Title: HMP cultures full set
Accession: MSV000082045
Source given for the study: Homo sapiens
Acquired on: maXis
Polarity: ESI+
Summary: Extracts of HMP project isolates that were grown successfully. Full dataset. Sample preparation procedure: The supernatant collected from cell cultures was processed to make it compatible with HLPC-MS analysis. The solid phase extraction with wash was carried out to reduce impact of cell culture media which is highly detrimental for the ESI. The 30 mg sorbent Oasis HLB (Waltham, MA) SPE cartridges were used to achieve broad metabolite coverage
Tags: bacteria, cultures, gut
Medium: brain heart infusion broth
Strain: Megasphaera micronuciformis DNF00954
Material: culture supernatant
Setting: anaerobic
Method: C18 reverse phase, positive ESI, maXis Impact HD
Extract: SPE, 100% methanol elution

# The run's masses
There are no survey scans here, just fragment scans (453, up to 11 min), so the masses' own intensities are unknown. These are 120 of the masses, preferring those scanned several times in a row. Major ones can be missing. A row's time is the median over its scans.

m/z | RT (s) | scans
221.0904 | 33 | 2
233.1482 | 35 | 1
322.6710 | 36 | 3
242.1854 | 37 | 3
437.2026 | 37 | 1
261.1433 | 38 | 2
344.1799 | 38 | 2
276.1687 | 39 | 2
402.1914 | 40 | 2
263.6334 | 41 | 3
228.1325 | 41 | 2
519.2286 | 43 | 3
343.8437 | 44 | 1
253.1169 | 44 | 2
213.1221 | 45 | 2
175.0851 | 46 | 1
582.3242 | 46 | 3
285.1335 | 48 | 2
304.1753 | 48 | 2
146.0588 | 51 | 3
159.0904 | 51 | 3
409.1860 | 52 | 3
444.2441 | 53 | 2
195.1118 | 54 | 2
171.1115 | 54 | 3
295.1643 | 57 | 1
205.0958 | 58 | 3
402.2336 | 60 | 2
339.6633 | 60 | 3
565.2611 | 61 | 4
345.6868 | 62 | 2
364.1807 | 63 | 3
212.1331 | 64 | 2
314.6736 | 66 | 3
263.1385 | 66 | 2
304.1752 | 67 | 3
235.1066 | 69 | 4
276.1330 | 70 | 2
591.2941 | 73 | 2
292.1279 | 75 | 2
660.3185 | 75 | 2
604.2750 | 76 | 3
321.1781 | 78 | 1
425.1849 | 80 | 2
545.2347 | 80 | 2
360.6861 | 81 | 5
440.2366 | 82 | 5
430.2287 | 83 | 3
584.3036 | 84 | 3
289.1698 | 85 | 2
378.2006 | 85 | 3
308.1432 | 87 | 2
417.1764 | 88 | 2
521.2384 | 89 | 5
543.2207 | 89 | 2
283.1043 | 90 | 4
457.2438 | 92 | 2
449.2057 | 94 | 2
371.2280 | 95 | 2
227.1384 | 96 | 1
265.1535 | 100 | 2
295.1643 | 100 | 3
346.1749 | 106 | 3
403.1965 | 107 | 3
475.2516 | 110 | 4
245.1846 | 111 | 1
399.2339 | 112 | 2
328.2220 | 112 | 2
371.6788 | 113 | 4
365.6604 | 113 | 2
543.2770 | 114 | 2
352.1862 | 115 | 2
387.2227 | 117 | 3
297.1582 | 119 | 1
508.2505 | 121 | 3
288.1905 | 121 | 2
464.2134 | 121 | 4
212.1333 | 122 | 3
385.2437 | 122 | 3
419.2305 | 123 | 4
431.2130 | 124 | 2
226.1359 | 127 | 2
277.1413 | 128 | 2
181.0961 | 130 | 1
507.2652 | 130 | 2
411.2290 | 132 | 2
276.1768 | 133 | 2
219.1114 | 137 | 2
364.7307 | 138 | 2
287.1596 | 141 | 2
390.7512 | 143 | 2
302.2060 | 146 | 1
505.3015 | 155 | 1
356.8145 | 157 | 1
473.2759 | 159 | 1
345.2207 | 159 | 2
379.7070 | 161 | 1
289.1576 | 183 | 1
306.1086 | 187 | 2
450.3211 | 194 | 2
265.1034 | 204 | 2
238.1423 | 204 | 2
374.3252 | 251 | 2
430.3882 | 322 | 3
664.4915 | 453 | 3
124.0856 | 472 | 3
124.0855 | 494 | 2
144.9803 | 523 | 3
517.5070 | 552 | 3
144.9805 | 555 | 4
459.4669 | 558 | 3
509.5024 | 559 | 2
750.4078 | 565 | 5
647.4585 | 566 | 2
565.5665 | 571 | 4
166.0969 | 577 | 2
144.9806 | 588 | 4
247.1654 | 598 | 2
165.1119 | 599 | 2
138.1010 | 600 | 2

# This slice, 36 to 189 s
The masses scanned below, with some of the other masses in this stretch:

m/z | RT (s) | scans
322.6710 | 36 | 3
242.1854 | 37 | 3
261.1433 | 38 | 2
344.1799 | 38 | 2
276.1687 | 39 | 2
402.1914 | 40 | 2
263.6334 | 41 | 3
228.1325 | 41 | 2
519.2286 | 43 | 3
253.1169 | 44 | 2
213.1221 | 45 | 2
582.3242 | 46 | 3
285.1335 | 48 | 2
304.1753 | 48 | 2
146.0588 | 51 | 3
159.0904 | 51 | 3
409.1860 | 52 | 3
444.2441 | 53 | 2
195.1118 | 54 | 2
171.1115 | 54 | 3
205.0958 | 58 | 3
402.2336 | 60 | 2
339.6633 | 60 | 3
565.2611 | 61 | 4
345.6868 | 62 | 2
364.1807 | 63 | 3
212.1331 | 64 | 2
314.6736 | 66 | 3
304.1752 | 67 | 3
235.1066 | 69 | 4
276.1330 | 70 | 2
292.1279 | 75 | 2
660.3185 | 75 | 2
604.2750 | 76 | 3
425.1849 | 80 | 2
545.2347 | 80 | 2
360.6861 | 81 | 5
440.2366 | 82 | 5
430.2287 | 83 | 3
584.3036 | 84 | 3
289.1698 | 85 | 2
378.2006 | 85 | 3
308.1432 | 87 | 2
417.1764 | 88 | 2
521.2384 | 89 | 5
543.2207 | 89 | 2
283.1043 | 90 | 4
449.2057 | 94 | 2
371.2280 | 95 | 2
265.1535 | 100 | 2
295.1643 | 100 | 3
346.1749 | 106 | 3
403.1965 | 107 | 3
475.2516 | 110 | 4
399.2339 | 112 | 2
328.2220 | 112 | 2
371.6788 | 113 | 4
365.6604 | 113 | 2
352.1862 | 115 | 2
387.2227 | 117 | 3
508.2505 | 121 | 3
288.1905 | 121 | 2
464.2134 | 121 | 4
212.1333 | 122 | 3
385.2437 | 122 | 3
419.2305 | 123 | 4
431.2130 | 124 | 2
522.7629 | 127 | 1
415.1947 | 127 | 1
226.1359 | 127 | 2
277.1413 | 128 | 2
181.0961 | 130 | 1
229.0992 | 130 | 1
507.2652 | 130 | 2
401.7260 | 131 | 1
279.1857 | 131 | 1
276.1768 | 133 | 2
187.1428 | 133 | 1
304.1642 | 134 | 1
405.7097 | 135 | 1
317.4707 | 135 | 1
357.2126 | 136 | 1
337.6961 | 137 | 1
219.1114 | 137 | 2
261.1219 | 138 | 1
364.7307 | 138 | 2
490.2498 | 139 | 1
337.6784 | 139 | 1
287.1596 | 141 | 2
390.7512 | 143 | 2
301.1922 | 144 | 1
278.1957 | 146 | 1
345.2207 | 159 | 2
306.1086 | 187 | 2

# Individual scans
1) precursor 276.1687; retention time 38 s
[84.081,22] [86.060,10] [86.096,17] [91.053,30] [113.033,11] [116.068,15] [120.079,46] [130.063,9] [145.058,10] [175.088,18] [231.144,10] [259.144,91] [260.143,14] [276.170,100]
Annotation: C15H22N3O2+; most likely C15H21N3O2 as [M+H]+. No structure assigned. A better scan would help confirm this. (p = 0.75).
Assigned peaks: 84.081 C5H10N+ | 86.060 C4H8NO+ | 86.096 C5H12N+ | 91.053 C7H7+ | 259.144 C15H19N2O2+ (NH3 lost) | 276.170 C15H22N3O2+ precursor

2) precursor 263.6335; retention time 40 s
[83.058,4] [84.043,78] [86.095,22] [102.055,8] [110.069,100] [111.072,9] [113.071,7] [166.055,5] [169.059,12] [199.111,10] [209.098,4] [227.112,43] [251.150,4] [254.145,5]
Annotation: No confident match or formula.

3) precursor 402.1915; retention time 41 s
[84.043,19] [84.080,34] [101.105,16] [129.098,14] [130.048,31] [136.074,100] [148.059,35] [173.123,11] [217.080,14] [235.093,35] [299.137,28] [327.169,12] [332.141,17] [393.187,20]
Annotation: Low-mass fragments fit 84.080 C5H10N+. Often a marker: 84.080 (lysine or pipecolate immonium); isomers are possible.

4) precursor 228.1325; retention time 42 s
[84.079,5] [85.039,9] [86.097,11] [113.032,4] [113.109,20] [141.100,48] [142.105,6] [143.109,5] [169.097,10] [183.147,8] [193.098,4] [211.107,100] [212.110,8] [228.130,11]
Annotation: C10H18N3O3+; most likely C10H17N3O3 as [M+H]+. No structure assigned. (p = 0.86). Likely class: Carboxylic acids and derivatives. A better scan would help confirm this.
Structure candidates for C10H17N3O3 [M+H]+, most likely first: 0.25 CC(C)CC1NC(=O)C(CC(N)=O)NC1=O | 0.10 Cordycedipeptide A, CCC(C)C1NC(=O)C(CC(N)=O)NC1=O | 0.65 not listed
Assigned peaks: 85.039 C3H5N2O+ | 86.097 C5H12N+ | 169.097 C8H13N2O2+ (C2H5NO lost) | 211.107 C10H15N2O3+ (NH3 lost)

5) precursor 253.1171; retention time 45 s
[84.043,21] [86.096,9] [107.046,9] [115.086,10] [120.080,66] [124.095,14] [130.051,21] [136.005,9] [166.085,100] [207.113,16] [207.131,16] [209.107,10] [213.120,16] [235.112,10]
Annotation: C12H17N2O4+; most likely C12H16N2O4 as [M+H]+. No structure assigned. (p = 0.82). Likely class: Carboxylic acids and derivatives.
Structure candidates for C12H16N2O4 [M+H]+, most likely first: 0.18 Ser-phe, NC(CO)C(=O)NC(Cc1ccccc1)C(=O)O | 0.03 H-Phe-Ser-OH, NC(Cc1ccccc1)C(=O)NC(CO)C(=O)O | 0.79 not listed
Assigned peaks: 84.043 C4H6NO+ | 86.096 C5H12N+ | 115.086 C5H11N2O+ | 130.051 C5H8NO3+ | 166.085 C9H12NO2+ (C3H5NO2 lost) | 207.113 C11H15N2O2+ (CH2O2 lost)

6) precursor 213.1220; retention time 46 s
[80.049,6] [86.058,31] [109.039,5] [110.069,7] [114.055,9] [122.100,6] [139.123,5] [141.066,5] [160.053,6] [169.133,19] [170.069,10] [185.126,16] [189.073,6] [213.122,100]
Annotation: Ion formula C10H17N2O3+; adduct and structure open. A better scan would help confirm this.

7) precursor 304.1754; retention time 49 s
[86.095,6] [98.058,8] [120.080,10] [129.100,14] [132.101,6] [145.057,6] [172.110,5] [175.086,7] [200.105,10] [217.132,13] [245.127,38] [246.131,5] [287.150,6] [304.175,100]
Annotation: Tentatively N=C(N)NCCCC1NC(=O)C(Cc2ccccc2)NC1=O or a related isomer (C15H21N5O2, [M+H]+). (p = 0.55).
Assigned peaks: 86.095 C5H12N+ | 132.101 C6H14NO2+ | 172.110 C12H14N+ | 175.086 C10H11N2O+ | 200.105 C13H14NO+ | 217.132 C13H17N2O+ (C2H5N3O lost) | 245.127 C14H17N2O2+ (CH5N3 lost) | 287.150 C15H19N4O2+ (NH3 lost) | 304.175 C15H22N5O2+ precursor

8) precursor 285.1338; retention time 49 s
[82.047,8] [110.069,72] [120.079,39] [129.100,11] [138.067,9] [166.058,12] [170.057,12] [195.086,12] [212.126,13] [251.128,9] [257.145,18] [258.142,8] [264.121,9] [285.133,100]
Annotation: Best ion formula, uncertain: C15H17N4O2+. A better scan would help confirm this. Much of the strong signal is not assigned to this ion.

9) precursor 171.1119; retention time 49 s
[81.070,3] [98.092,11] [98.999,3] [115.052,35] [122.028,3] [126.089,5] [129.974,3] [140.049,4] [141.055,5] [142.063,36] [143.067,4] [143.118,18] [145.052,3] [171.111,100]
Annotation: Ion formula C8H15N2O2+; adduct and structure open. A better scan would help confirm this.

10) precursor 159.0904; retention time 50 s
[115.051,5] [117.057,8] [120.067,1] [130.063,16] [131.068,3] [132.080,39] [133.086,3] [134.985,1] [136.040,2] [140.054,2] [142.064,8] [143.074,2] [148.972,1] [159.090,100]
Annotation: Best ion formula, uncertain: C10H11N2+. A better scan would help confirm this. (p = 0.71).
Structure candidates for C10H10N2 [M+H]+, most likely first: 0.12 1,2,3,4-tetrahydropyrrolo[2,3-b]indole, c1ccc2c3c([nH]c2c1)NCC3 | 0.88 not listed
Assigned peaks: 117.057 C8H7N+• | 132.080 C9H10N+ (HCN lost) | 142.064 C10H8N+ (NH3 lost) | 159.090 C10H11N2+ precursor

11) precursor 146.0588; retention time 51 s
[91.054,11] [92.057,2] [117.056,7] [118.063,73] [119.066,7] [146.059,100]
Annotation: Best ion formula, uncertain: C9H8NO+. A better scan would help confirm this.

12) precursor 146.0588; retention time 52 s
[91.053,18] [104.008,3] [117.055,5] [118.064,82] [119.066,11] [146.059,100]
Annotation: Best ion formula, uncertain: C9H8NO+. A better scan would help confirm this. (p = 0.80).
Assigned peaks: 91.053 C7H7+ (C2HNO lost) | 118.064 C8H8N+ (CO lost) | 146.059 C9H8NO+ precursor

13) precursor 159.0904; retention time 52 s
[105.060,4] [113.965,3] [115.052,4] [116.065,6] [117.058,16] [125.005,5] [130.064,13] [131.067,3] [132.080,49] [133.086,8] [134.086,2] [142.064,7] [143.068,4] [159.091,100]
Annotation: Best ion formula, uncertain: C10H11N2+. A better scan would help confirm this. (p = 0.81).
Structure candidates for C10H10N2 [M+H]+, most likely first: 0.25 1,2,3,4-tetrahydropyrrolo[2,3-b]indole, c1ccc2c3c([nH]c2c1)NCC3 | 0.04 2-(1H-indol-3-yl)ethanimine, N=CCc1c[nH]c2ccccc12 | 0.71 not listed
Assigned peaks: 117.058 C8H7N+• | 130.064 C9H8N+ (CH3N lost) | 132.080 C9H10N+ (HCN lost) | 142.064 C10H8N+ (NH3 lost) | 159.091 C10H11N2+ precursor

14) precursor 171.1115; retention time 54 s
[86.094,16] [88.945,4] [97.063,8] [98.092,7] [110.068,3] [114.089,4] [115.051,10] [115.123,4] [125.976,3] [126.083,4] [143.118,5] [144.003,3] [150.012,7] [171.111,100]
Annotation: Ion formula C8H15N2O2+; adduct and structure open. A better scan would help confirm this.

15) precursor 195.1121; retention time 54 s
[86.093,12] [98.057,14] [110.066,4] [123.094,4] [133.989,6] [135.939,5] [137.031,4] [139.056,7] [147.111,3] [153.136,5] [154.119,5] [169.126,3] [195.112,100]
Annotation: Ion formula C10H15N2O2+; adduct and structure open. A better scan would help confirm this.

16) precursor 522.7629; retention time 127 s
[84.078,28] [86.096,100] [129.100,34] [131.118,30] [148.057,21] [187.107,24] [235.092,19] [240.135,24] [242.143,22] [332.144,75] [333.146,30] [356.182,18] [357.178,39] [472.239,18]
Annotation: Low-mass fragments fit 86.096 C5H12N+. Often a marker: 86.096 (leucine or isoleucine immonium); isomers are possible.

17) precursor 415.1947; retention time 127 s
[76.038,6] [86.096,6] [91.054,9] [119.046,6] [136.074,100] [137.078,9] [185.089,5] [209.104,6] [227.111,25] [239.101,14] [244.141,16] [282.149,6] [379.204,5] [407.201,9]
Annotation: Best ion formula, uncertain: C21H27N4O5+. A better scan would help confirm this. (p = 0.65).
Assigned peaks: 76.038 C2H6NO2+ | 86.096 C5H12N+ | 91.054 C7H7+ | 209.104 C9H13N4O2+ | 227.111 C9H15N4O3+ | 239.101 C11H15N2O4+ | 282.149 C18H20NO2+

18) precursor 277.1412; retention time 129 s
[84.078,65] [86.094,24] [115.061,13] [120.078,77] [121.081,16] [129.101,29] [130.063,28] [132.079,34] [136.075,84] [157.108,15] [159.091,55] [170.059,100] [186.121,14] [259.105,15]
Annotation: Low-mass fragments fit 159.091 C10H11N2+. Often a marker: 159.091 (tryptophan immonium); isomers are possible.

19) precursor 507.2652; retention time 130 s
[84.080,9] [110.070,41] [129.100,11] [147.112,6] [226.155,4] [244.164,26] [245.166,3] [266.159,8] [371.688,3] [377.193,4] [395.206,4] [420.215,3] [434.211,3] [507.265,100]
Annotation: Low-mass fragments fit 147.112 C6H15N2O2+, 84.080 C5H10N+. Often a marker: 84.080 (lysine or pipecolate immonium); isomers are possible.

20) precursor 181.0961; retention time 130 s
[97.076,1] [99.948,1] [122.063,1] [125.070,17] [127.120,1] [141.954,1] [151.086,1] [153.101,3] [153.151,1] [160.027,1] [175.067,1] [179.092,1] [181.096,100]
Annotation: Best ion formula, uncertain: C9H13N2O2+. Possibly formed in the source. (p = 0.64).
Assigned peaks: 97.076 C5H9N2+ (C4H4O2 lost) | 125.070 C6H9N2O+ (C3H4O lost) | 151.086 C8H11N2O+ (CH2O lost) | 153.101 C8H13N2O+ (CO lost)

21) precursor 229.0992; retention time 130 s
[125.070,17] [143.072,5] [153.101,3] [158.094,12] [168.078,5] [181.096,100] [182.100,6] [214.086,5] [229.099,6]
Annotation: Tentatively cyclo(methionylpropyl), CSCCC1NC(=O)C2CCCN2C1=O or a related isomer (C10H16N2O2S, [M+H]+). (p = 0.64). Likely class: Carboxylic acids and derivatives.
Assigned peaks: 125.070 C6H9N2O+ | 181.096 C9H13N2O2+ (CH4S lost) | 229.099 C10H17N2O2S+ precursor

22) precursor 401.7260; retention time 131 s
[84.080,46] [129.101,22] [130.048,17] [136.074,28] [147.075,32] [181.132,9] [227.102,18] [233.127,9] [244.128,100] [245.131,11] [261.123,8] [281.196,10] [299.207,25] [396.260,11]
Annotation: Low-mass fragments fit 147.075 C5H11N2O3+, 84.080 C5H10N+. Often a marker: 84.080 (lysine or pipecolate immonium); isomers are possible.

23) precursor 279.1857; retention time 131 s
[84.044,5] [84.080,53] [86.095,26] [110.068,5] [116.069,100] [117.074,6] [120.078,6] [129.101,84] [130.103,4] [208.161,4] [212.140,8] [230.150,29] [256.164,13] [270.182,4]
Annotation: Best ion formula, uncertain: C19H23N2+. A better scan would help confirm this. Much of the strong signal is not assigned to this ion.

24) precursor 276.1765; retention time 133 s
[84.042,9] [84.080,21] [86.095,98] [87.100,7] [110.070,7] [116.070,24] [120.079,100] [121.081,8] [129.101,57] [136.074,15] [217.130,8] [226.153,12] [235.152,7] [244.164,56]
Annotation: Low-mass fragments fit 86.095 C5H12N+, 84.080 C5H10N+. Often a marker: 86.095 (leucine or isoleucine immonium), 84.080 (lysine or pipecolate immonium); isomers are possible.

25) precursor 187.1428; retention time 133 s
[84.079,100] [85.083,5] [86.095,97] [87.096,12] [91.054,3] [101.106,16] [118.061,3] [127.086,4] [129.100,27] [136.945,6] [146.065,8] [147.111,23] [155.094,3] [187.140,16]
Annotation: Ion formula C9H19N2O2+; adduct and structure open. A better scan would help confirm this.

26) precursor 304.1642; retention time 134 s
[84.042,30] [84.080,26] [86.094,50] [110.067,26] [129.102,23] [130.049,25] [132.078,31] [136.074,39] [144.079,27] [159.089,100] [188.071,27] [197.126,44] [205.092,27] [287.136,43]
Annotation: Tentatively Val-trp, CC(C)C(N)C(=O)NC(Cc1c[nH]c2ccccc12)C(=O)O or a related isomer (C16H21N3O3, [M+H]+). (p = 0.58).
Structure candidates for C16H21N3O3 [M+H]+, most likely first: 0.31 Val-trp, CC(C)C(N)C(=O)NC(Cc1c[nH]c2ccccc12)C(=O)O | 0.12 tryptophylvaline, CC(C)C(NC(=O)C(N)Cc1c[nH]c2ccccc12)C(=O)O | 0.07 2-(2-aminopentanoylamino)-3-(1H-indol-3-yl)propanoic acid, CCCC(N)C(=O)NC(Cc1c[nH]c2ccccc12)C(=O)O | 0.50 not listed
Assigned peaks: 84.080 C5H10N+ | 129.102 C6H13N2O+ | 130.049 C5H8NO3+ | 136.074 C8H10NO+ | 188.071 C11H10NO2+ | 197.126 C10H17N2O2+

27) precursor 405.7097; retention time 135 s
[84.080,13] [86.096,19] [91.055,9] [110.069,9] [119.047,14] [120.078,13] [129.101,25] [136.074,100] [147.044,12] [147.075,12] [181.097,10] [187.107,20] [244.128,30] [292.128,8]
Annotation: Low-mass fragments fit 91.055 C7H7+, 86.096 C5H12N+, 84.080 C5H10N+. Often a marker: 86.096 (leucine or isoleucine immonium); isomers are possible.

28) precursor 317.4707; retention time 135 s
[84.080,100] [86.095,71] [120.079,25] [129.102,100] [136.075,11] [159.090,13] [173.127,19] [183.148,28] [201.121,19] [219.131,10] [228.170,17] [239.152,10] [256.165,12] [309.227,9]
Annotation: Low-mass fragments fit 84.080 C5H10N+. Often a marker: 84.080 (lysine or pipecolate immonium); isomers are possible.

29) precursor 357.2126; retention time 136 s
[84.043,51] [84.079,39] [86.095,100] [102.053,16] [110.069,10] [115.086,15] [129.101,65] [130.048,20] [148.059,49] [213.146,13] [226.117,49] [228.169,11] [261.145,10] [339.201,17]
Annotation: C16H29N4O5+; most likely C16H28N4O5 as [M+H]+. No structure assigned. (p = 0.86).
Assigned peaks: 86.095 C5H12N+ | 115.086 C5H11N2O+ | 129.101 C6H13N2O+ | 148.059 C5H10NO4+ | 226.117 C10H16N3O3+ | 228.169 C11H22N3O2+ | 261.145 C11H21N2O5+ (C5H8N2 lost) | 339.201 C16H27N4O4+ (H2O lost)

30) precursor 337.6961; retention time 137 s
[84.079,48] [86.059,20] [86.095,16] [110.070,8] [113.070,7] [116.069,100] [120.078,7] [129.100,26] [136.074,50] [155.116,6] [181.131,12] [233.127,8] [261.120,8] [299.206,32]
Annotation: Low-mass fragments fit 116.069 C5H10NO2+, 86.095 C5H12N+, 86.059 C4H8NO+. Often a marker: 86.095 (leucine or isoleucine immonium); isomers are possible.

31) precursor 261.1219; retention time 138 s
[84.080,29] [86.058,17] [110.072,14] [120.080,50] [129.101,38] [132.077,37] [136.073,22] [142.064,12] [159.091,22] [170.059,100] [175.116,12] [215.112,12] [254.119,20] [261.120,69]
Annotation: Best ion formula, uncertain: C14H17N2O3+. A better scan would help confirm this. (p = 0.70).
Assigned peaks: 84.080 C5H10N+ | 129.101 C6H13N2O+ | 142.064 C10H8N+ | 159.091 C10H11N2+ | 170.059 C11H8NO+ (C3H9NO2 lost) | 261.120 C14H17N2O3+ precursor

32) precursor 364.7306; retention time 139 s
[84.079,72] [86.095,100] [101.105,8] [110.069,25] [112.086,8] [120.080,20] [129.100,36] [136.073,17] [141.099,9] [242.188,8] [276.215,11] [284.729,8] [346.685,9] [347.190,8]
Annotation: Low-mass fragments fit 86.095 C5H12N+, 84.079 C5H10N+. Often a marker: 86.095 (leucine or isoleucine immonium), 84.079 (lysine or pipecolate immonium); isomers are possible.

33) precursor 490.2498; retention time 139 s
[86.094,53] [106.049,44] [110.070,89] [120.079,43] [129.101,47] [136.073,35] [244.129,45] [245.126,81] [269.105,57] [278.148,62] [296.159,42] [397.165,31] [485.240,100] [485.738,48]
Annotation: Low-mass fragments fit 106.049 C3H8NO3+.

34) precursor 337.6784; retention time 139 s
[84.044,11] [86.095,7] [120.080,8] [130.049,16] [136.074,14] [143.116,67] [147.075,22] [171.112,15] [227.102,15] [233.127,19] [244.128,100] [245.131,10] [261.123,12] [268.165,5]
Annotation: Low-mass fragments fit 130.049 C5H8NO3+, 86.095 C5H12N+.

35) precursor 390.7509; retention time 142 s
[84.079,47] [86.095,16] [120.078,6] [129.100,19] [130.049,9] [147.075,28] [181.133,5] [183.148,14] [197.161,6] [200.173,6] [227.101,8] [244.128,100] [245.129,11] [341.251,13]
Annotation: Low-mass fragments fit 86.095 C5H12N+. Often a marker: 86.095 (leucine or isoleucine immonium); isomers are possible.

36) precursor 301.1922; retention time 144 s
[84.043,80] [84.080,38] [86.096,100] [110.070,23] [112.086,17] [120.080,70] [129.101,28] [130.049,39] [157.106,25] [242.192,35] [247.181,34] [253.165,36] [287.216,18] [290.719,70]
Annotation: Low-mass fragments fit 86.096 C5H12N+, 84.080 C5H10N+. Often a marker: 86.096 (leucine or isoleucine immonium), 84.080 (lysine or pipecolate immonium); isomers are possible.

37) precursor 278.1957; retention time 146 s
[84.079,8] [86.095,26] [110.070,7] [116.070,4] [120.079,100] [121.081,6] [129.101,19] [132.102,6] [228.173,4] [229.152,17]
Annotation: Low-mass fragments fit 132.102 C6H14NO2+, 86.095 C5H12N+. Often a marker: 86.095 (leucine or isoleucine immonium); isomers are possible.

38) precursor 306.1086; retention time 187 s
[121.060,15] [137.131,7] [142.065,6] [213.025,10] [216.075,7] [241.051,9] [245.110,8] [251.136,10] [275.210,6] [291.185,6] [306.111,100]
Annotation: Ion formula C17H17NNaO3+; adduct and structure open. Another ion of the same compound would help confirm this.

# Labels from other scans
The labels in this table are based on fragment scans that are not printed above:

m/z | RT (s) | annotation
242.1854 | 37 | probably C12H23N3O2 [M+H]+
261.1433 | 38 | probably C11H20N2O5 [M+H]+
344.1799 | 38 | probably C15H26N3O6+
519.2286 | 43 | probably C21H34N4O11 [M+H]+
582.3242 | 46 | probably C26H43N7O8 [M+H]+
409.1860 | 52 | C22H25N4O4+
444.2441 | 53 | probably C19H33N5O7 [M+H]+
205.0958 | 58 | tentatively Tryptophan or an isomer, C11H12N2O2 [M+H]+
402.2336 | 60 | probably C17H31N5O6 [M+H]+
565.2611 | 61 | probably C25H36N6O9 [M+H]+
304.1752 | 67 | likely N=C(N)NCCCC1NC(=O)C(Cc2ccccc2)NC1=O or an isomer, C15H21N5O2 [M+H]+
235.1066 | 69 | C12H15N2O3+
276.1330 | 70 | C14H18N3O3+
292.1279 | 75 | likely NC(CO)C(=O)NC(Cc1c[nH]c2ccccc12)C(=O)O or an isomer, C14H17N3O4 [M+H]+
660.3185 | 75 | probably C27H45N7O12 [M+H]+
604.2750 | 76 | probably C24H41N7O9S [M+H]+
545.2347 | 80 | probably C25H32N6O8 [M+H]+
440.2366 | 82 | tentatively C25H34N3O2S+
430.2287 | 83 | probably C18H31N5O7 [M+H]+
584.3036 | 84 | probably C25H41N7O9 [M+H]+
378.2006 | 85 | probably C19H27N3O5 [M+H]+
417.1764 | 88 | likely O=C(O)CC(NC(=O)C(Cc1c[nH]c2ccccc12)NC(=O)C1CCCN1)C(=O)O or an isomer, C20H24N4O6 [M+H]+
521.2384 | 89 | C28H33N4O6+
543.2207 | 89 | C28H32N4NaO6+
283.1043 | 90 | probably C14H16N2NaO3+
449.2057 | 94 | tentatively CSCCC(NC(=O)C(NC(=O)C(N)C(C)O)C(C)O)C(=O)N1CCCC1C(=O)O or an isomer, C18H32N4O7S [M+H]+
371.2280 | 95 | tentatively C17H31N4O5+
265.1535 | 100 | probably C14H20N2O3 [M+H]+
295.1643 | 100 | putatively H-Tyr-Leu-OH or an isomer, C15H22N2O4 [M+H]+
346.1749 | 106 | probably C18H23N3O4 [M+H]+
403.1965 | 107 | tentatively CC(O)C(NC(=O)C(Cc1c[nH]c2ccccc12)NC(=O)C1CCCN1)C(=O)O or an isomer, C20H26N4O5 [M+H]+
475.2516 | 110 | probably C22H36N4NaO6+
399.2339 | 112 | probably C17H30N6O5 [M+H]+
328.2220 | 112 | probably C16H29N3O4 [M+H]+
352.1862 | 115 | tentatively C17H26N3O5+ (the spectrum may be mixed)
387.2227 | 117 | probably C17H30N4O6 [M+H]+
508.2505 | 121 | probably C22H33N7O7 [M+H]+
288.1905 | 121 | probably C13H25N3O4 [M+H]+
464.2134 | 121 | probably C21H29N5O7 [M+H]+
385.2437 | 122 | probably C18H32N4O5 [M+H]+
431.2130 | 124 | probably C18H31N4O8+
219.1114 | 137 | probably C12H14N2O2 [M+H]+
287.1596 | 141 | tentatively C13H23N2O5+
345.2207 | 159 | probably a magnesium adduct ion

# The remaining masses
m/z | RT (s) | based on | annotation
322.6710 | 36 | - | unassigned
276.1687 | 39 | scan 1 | probably C15H21N3O2 [M+H]+
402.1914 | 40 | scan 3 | unassigned
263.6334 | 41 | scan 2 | unassigned
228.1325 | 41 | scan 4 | probably C10H17N3O3 [M+H]+
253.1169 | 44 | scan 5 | probably C12H16N2O4 [M+H]+
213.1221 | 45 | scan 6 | probably C10H17N2O3+
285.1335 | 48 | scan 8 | tentatively C15H17N4O2+ (the spectrum may be mixed)
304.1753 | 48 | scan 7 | tentatively N=C(N)NCCCC1NC(=O)C(Cc2ccccc2)NC1=O or an isomer, C15H21N5O2 [M+H]+
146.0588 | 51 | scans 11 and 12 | tentatively C9H8NO+
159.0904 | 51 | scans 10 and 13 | tentatively C10H11N2+
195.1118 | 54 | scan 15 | probably C10H15N2O2+
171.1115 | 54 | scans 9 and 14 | probably C8H15N2O2+
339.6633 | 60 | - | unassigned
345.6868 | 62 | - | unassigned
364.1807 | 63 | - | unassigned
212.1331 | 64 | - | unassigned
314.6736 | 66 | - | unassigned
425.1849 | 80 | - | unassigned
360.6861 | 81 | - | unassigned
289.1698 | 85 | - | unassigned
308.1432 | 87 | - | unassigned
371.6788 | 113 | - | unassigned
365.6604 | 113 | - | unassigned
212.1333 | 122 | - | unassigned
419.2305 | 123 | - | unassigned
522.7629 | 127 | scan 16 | unassigned
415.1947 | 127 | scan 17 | tentatively C21H27N4O5+
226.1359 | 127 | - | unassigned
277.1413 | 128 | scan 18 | unassigned
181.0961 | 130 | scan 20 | tentatively C9H13N2O2+
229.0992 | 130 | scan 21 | tentatively cyclo(methionylpropyl) or an isomer, C10H16N2O2S [M+H]+
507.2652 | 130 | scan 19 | unassigned
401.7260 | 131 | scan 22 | unassigned
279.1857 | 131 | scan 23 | tentatively C19H23N2+ (the spectrum may be mixed)
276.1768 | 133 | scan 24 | unassigned
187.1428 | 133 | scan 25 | probably C9H19N2O2+
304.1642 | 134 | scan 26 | tentatively Val-trp or an isomer, C16H21N3O3 [M+H]+
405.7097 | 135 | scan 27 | unassigned
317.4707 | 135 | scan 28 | unassigned
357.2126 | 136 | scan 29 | probably C16H28N4O5 [M+H]+
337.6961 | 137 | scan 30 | unassigned
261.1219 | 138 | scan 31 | tentatively C14H17N2O3+
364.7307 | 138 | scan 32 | unassigned
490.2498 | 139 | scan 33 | unassigned
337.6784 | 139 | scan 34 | unassigned
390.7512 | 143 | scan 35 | unassigned
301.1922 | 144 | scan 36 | unassigned
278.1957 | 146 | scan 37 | unassigned
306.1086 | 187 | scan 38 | probably C17H17NNaO3+